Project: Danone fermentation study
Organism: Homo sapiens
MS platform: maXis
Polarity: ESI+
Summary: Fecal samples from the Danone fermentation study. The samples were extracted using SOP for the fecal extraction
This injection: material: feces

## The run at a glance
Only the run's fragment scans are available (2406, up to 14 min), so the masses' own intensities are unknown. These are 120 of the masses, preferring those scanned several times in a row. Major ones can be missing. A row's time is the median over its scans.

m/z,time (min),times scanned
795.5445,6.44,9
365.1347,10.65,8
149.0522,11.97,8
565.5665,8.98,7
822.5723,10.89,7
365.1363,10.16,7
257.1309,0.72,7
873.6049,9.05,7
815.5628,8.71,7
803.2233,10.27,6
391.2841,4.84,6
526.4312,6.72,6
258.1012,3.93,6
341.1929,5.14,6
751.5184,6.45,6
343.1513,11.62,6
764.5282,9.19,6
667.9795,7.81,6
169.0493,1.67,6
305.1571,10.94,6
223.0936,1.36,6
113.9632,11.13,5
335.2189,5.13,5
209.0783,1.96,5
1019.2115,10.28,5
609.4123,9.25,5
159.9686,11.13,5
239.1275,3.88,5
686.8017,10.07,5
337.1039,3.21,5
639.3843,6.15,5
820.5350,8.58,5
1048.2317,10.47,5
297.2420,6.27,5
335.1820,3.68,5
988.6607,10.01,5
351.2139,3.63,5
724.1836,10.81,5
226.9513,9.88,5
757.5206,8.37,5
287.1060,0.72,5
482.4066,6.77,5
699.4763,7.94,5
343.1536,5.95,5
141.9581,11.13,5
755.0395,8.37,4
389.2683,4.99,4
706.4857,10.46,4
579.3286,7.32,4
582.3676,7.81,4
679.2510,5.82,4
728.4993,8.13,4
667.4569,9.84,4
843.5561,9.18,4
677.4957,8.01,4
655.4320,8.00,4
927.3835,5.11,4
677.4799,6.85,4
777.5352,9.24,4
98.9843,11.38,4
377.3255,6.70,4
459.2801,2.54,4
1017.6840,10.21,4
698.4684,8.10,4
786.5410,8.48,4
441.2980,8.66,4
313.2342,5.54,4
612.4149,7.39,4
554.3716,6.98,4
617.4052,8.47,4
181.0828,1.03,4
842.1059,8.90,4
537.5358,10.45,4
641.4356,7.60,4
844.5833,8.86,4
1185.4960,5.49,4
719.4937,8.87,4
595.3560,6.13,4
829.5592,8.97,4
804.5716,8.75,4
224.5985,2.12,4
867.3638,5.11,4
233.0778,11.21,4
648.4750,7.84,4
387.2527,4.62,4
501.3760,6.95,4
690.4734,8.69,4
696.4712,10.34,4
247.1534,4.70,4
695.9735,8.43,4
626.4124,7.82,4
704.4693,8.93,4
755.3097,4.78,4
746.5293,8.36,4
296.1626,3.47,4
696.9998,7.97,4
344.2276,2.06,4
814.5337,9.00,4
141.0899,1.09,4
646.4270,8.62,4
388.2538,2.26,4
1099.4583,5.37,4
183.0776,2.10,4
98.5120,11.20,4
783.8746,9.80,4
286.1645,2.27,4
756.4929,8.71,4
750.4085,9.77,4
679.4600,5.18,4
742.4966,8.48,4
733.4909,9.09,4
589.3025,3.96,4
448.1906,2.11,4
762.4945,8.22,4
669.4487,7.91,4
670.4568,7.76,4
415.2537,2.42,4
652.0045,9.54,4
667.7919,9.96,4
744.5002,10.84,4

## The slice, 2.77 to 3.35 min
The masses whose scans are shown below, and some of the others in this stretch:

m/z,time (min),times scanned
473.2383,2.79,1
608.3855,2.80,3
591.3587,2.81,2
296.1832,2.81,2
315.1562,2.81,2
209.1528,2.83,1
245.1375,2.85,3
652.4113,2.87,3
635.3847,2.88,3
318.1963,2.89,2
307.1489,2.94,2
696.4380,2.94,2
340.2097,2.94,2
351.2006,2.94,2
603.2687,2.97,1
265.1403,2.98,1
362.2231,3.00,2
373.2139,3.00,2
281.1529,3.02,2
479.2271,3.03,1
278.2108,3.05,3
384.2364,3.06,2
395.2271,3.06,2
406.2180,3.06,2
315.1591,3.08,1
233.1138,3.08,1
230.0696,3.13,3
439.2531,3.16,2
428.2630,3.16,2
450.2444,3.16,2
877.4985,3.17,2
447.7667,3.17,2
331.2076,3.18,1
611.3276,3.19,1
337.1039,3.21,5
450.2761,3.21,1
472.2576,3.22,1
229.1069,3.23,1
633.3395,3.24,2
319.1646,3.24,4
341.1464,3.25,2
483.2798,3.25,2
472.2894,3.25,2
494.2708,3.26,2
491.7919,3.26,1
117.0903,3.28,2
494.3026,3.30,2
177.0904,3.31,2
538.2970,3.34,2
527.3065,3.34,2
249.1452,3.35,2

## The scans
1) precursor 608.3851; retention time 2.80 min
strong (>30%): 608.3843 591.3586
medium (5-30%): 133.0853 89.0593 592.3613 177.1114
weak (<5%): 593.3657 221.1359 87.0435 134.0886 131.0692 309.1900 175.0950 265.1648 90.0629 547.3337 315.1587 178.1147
Likely HO-PEG13-OH, OCCOCCOCCOCCOCCOCCOCCOCCOCCOCCOCCOCCOCCO (C26H54O14, [M+NH4]+). (p = 0.86).
Assigned peaks:
  m/z 608.3843 C26H58NO14+ precursor
  m/z 591.3586 C26H55O14+
  m/z 177.1114 C8H17O4+
  m/z 133.0853 C6H13O3+
  m/z 131.0692 C6H11O3+
  m/z 89.0593 C4H9O2+
  m/z 87.0435 C4H7O2+
Ranked candidates for C26H54O14 [M+NH4]+:
  HO-PEG13-OH, OCCOCCOCCOCCOCCOCCOCCOCCOCCOCCOCCOCCOCCO 86%
  other 14%

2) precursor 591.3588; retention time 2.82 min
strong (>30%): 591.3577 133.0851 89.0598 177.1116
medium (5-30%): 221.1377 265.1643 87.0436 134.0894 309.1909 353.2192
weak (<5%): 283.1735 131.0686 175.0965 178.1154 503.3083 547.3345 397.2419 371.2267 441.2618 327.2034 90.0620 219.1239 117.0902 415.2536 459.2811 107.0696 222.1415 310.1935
Comes out with scan 1, and together they fit one molecule, C26H54O14, as [M+NH4]+ there and [M+H]+ here. Level 3: C26H54O14 | [M+H]+ | HO-PEG13-OH or isomer | OCCOCCOCCOCCOCCOCCOCCOCCOCCOCCOCCOCCOCCO.
Assigned peaks:
  m/z 591.3577 C26H55O14+ precursor
  m/z 265.1643 C12H25O6+
  m/z 221.1377 C10H21O5+
  m/z 177.1116 C8H17O4+
  m/z 175.0965 C8H15O4+
  m/z 133.0851 C6H13O3+
  m/z 117.0902 C6H13O2+
  m/z 89.0598 C4H9O2+
  m/z 87.0436 C4H7O2+

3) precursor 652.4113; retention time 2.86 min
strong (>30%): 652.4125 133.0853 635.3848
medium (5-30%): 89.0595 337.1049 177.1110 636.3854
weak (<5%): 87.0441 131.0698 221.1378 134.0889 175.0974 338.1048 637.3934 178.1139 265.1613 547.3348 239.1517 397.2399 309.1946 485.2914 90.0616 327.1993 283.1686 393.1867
Level 3: C28H58O15 | [M+NH4]+ | HO-PEG14-OH or isomer | OCCOCCOCCOCCOCCOCCOCCOCCOCCOCCOCCOCCOCCOCCO.
Assigned peaks:
  m/z 652.4125 C28H62NO15+ precursor
  m/z 635.3848 C28H59O15+
  m/z 221.1378 C10H21O5+
  m/z 177.1110 C8H17O4+
  m/z 133.0853 C6H13O3+
  m/z 131.0698 C6H11O3+
  m/z 89.0595 C4H9O2+
  m/z 87.0441 C4H7O2+

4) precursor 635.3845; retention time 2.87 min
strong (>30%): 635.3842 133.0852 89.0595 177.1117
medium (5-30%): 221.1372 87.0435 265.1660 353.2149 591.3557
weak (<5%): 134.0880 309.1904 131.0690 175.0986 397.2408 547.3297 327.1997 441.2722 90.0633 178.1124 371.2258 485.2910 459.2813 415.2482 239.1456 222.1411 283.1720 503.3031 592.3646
Appears at about the same time as scan 3, and together they fit one molecule, C28H58O15, as [M+NH4]+ there and [M+H]+ here. So this ion is probably C28H59O15+.
Assigned peaks:
  m/z 635.3842 C28H59O15+ precursor
  m/z 591.3557 C26H55O14+
  m/z 547.3297 C24H51O13+
  m/z 397.2408 C18H37O9+
  m/z 371.2258 C16H35O9+
  m/z 353.2149 C16H33O8+
  m/z 327.1997 C14H31O8+
  m/z 309.1904 C14H29O7+
  m/z 221.1372 C10H21O5+
  m/z 177.1117 C8H17O4+
  m/z 133.0852 C6H13O3+
  m/z 131.0690 C6H11O3+
  m/z 89.0595 C4H9O2+
  m/z 87.0435 C4H7O2+

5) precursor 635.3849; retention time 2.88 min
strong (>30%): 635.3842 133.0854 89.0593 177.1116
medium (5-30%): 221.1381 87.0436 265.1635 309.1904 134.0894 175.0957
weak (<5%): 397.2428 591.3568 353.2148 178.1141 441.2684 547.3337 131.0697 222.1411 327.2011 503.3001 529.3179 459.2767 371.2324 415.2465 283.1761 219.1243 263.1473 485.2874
Appears at about the same time as scan 3, and the two masses fit one molecule, C28H58O15, as [M+NH4]+ there and [M+H]+ here. The ion is then C28H59O15+.
Assigned peaks:
  m/z 635.3842 C28H59O15+ precursor
  m/z 591.3568 C26H55O14+
  m/z 441.2684 C20H41O10+
  m/z 397.2428 C18H37O9+
  m/z 353.2148 C16H33O8+
  m/z 309.1904 C14H29O7+
  m/z 265.1635 C12H25O6+
  m/z 221.1381 C10H21O5+
  m/z 177.1116 C8H17O4+
  m/z 175.0957 C8H15O4+
  m/z 133.0854 C6H13O3+
  m/z 89.0593 C4H9O2+
  m/z 87.0436 C4H7O2+

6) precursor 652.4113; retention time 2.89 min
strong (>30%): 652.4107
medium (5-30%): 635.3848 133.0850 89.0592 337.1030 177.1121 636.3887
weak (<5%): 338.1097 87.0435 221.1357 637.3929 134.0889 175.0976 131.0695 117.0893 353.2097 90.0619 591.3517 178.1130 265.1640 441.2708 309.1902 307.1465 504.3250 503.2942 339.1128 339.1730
C28H58O15, [M+NH4]+: HO-PEG14-OH or an isomer (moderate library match). C(COCCOCCOCCOCCO)OCCOCCOCCOCCOCCOCCOCCOCCOCCO.
Assigned peaks:
  m/z 652.4107 C28H62NO15+ precursor
  m/z 635.3848 C28H59O15+
  m/z 177.1121 C8H17O4+
  m/z 133.0850 C6H13O3+
  m/z 131.0695 C6H11O3+
  m/z 89.0592 C4H9O2+
  m/z 87.0435 C4H7O2+

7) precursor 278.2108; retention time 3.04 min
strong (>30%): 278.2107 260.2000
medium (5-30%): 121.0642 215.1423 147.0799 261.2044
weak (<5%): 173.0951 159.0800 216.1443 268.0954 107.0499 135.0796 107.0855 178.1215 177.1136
[M+H]+, C17H27NO2, C(CN(C)C)(c1ccc(OC)cc1)C1(O)CCCCC1, Venlafaxine [level 2].
Assigned peaks:
  m/z 278.2107 C17H28NO2+ precursor
  m/z 260.2000 C17H26NO+
  m/z 215.1423 C15H19O+
  m/z 178.1215 C11H16NO+
  m/z 147.0799 C10H11O+
  m/z 135.0796 C9H11O+
  m/z 121.0642 C8H9O+
  m/z 107.0855 C8H11+

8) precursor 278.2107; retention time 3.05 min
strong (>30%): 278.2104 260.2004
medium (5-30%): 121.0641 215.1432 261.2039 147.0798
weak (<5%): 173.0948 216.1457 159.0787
Putatively Venlafaxine (C17H27NO2, [M+H]+): COc1ccc(C(CN(C)C)C2(O)CCCCC2)cc1.
Assigned peaks:
  m/z 278.2104 C17H28NO2+ precursor
  m/z 260.2004 C17H26NO+
  m/z 215.1432 C15H19O+
  m/z 147.0798 C10H11O+
  m/z 121.0641 C8H9O+

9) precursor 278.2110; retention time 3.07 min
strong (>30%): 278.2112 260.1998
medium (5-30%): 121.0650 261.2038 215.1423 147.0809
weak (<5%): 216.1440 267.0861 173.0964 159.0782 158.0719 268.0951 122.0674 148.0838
Level 2: Venlafaxine | C17H27NO2 | [M+H]+ | COc1ccc(C(CN(C)C)C2(O)CCCCC2)cc1.
Assigned peaks:
  m/z 278.2112 C17H28NO2+ precursor
  m/z 260.1998 C17H26NO+
  m/z 215.1423 C15H19O+
  m/z 121.0650 C8H9O+

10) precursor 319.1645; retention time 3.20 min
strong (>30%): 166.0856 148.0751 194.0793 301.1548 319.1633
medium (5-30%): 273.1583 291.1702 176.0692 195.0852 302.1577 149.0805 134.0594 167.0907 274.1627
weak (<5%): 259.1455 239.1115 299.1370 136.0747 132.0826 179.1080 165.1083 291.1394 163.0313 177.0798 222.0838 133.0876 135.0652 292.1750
Ion C17H23N2O4+, likely [M+H]+ of C17H22N2O4; structure open. (p = 0.95).
Assigned peaks:
  m/z 319.1633 C17H23N2O4+ precursor
  m/z 301.1548 C17H21N2O3+
  m/z 291.1702 C16H23N2O3+
  m/z 273.1583 C16H21N2O2+
  m/z 176.0692 C10H10NO2+
  m/z 166.0856 C9H12NO2+
  m/z 148.0751 C9H10NO+
  m/z 134.0594 C8H8NO+

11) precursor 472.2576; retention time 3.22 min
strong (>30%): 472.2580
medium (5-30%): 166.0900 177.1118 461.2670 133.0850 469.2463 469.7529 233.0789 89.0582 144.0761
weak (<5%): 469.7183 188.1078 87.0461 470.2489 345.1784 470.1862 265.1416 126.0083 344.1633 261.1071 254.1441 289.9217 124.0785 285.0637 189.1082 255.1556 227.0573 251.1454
Fragments with one fitting formula: 144.0761 C5H10N3O2+. No confident formula. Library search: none.

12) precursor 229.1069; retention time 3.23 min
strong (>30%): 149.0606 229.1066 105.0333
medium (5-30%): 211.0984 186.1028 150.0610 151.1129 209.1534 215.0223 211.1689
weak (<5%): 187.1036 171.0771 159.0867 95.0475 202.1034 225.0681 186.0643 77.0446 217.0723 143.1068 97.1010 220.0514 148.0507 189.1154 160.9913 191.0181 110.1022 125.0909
Ion formula C11H17O5+; adduct and structure open. This ion alone may not settle the call.

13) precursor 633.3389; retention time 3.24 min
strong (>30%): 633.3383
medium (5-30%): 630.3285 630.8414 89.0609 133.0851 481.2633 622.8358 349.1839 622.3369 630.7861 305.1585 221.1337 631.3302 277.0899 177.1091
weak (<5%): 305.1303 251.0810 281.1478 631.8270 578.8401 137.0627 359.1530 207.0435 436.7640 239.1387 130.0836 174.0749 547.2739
No confident formula. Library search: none.

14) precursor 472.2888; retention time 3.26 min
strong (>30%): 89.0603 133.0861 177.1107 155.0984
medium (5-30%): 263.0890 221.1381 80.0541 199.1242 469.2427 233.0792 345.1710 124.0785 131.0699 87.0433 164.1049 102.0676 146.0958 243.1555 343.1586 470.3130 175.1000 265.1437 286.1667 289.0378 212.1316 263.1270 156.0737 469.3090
Ion formula C24H42NO8+; adduct and structure open. A better scan would help confirm this.

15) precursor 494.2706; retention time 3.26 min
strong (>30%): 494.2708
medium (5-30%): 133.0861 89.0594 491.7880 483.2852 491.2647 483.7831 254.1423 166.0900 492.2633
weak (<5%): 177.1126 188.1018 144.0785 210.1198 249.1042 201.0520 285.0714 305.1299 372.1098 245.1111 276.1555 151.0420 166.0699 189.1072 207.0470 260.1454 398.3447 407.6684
Best ion formula, uncertain: C24H41NNaO8+. This ion alone may not settle the call.

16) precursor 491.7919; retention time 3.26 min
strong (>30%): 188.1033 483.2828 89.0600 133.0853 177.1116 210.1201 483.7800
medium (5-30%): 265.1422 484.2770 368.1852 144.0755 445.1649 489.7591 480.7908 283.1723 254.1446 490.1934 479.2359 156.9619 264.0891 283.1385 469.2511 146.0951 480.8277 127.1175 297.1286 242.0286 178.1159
Fragments with one fitting formula: 146.0951 C10H12N+, 144.0755 C5H10N3O2+, 133.0853 C6H13O3+, 89.0600 C4H9O2+. No confident formula. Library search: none.

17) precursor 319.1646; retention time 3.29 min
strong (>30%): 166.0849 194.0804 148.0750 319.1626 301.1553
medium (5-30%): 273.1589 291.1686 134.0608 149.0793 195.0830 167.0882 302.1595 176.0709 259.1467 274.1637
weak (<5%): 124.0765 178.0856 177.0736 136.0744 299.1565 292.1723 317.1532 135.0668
Ion C17H23N2O4+, likely [M+H]+ of C17H22N2O4; structure open. (p = 0.96).
Assigned peaks:
  m/z 319.1626 C17H23N2O4+ precursor
  m/z 291.1686 C16H23N2O3+
  m/z 273.1589 C16H21N2O2+
  m/z 194.0804 C10H12NO3+
  m/z 166.0849 C9H12NO2+
  m/z 148.0750 C9H10NO+

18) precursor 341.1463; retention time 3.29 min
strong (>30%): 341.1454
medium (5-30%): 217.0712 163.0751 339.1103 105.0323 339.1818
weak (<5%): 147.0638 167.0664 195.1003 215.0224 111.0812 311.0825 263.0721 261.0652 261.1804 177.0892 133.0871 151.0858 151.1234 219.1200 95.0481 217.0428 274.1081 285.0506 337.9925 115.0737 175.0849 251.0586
Appears at about the same time as scan 10, and the two masses fit one molecule, C17H22N2O4, as [M+H]+ there and [M+Na]+ here. That would make the ion C17H22N2NaO4+.

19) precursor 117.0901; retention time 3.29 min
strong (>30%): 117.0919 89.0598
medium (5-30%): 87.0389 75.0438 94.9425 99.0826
Mass differences fit C3H6 to 75.0438. Fragments with one fitting formula: 89.0598 C4H9O2+, 75.0438 C3H7O2+. No confident formula. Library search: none.

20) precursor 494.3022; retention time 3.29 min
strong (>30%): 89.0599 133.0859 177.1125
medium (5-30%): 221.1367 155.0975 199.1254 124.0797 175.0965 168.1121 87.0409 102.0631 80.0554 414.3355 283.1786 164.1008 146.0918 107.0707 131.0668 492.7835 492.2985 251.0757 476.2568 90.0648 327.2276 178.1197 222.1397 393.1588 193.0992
Fragments with one fitting formula: 168.1121 C8H14N3O+, 146.0918 C5H12N3O2+, 133.0859 C6H13O3+, 89.0599 C4H9O2+. No confident formula. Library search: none.

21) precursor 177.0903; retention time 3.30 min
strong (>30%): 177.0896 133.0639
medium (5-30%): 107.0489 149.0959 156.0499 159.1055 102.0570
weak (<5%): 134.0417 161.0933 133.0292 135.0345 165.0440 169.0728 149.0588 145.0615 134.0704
Ion C11H13O2+, likely [M+H]+ of C11H12O2; structure open. (p = 0.89).
Assigned peaks:
  m/z 177.0896 C11H13O2+ precursor
  m/z 149.0959 C10H13O+
  m/z 149.0588 C9H9O2+
  m/z 133.0639 C9H9O+
  m/z 107.0489 C7H7O+

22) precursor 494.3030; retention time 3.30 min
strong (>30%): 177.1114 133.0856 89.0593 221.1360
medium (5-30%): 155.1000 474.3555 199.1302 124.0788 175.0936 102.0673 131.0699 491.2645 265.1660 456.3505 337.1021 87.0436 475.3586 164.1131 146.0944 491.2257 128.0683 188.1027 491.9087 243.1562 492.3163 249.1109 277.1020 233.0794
Fragments with one fitting formula: 133.0856 C6H13O3+, 131.0699 C6H11O3+, 89.0593 C4H9O2+, 87.0436 C4H7O2+. No confident formula. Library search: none.

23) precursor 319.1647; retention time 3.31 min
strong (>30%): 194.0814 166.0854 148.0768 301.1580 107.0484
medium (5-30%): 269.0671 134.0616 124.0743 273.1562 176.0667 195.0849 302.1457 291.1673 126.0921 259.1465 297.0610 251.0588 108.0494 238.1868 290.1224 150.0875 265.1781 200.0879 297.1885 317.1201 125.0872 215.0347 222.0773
Ion C17H23N2O4+, likely [M+H]+ of C17H22N2O4; structure open.

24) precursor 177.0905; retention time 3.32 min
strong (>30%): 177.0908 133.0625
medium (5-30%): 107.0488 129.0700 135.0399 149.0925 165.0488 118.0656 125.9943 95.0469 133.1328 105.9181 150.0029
Ion formula C11H13O2+; adduct and structure open.

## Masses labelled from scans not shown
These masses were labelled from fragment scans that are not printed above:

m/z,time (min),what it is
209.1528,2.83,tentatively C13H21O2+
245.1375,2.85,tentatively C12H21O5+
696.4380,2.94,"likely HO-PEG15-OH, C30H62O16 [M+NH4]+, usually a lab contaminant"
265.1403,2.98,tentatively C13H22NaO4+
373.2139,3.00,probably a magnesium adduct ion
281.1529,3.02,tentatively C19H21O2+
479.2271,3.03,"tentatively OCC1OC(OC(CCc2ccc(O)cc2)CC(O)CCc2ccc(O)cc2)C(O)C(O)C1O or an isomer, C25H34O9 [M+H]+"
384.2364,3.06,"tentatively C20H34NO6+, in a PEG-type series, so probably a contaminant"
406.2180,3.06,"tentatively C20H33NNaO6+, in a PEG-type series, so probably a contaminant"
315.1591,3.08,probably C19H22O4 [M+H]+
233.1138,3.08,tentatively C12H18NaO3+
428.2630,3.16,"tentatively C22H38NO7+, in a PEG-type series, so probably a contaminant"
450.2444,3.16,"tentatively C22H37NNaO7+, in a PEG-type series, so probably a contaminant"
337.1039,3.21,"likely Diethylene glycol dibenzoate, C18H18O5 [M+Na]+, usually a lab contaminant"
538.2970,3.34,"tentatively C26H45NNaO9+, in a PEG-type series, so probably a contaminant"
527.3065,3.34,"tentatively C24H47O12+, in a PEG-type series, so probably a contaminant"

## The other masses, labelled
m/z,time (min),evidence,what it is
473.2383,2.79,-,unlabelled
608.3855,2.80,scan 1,"likely HO-PEG13-OH, C26H54O14 [M+NH4]+, usually a lab contaminant"
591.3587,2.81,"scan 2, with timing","probably [M+H]+ of the molecule that gives 608.3855 (likely HO-PEG13-OH), usually a lab contaminant"
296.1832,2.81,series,"probably a PEG-type polymer or detergent, in a series 44.026 Da apart in neutral mass"
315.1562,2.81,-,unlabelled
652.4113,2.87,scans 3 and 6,"tentatively HO-PEG14-OH or an isomer, C28H58O15 [M+NH4]+, usually a lab contaminant"
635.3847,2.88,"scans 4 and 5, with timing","probably [M+H]+ of the molecule that gives 652.4113 (tentatively HO-PEG14-OH or an isomer), usually a lab contaminant"
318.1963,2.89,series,"probably a PEG-type polymer or detergent, in a series 44.026 Da apart in neutral mass"
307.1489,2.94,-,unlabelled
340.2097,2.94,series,"probably a PEG-type polymer or detergent, in a series 44.026 Da apart in neutral mass"
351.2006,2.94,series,"probably a PEG-type polymer or detergent, in a series 44.026 Da apart in neutral mass"
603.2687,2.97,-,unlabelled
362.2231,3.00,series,"probably a PEG-type polymer or detergent, in a series 44.026 Da apart in neutral mass"
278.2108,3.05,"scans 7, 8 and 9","putatively Venlafaxine, C17H27NO2 [M+H]+"
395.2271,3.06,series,"probably a PEG-type polymer or detergent, in a series 44.026 Da apart in neutral mass"
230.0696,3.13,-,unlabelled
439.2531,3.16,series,"probably a PEG-type polymer or detergent, in a series 44.026 Da apart in neutral mass"
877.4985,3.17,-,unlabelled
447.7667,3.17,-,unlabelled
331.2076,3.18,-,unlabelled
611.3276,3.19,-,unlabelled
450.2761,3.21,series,"probably a PEG-type polymer or detergent, in a series 44.026 Da apart in neutral mass"
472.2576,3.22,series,"probably a PEG-type polymer or detergent, in a series 44.026 Da apart in neutral mass"
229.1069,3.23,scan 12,probably C11H17O5+
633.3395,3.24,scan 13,unlabelled
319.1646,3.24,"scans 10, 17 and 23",probably C17H22N2O4 [M+H]+
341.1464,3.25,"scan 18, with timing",probably [M+Na]+ of the molecule that gives 319.1646 (C17H22N2O4)
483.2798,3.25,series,"probably a PEG-type polymer or detergent, in a series 44.026 Da apart in neutral mass"
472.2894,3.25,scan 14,"probably C24H42NO8+, in a PEG-type series, so probably a contaminant"
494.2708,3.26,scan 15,"tentatively C24H41NNaO8+, in a PEG-type series, so probably a contaminant"
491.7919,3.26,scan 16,unlabelled
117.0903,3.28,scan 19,unlabelled
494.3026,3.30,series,"probably a PEG-type polymer or detergent, in a series 44.026 Da apart in neutral mass"
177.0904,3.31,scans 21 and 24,probably C11H12O2 [M+H]+
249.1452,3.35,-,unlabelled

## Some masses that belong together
- At 2.80 min, 2 masses probably come from one molecule, likely HO-PEG13-OH (C26H54O14), usually a lab contaminant: 608.3855 [M+NH4]+ and 591.3587 [M+H]+.
- At 2.87 min, 2 masses probably come from one molecule, tentatively HO-PEG14-OH or an isomer (C28H58O15), usually a lab contaminant: 652.4113 [M+NH4]+ and 635.3847 [M+H]+.
- At 3.24 min, 2 masses probably come from one molecule, C17H22N2O4: 319.1646 [M+H]+ and 341.1464 [M+Na]+.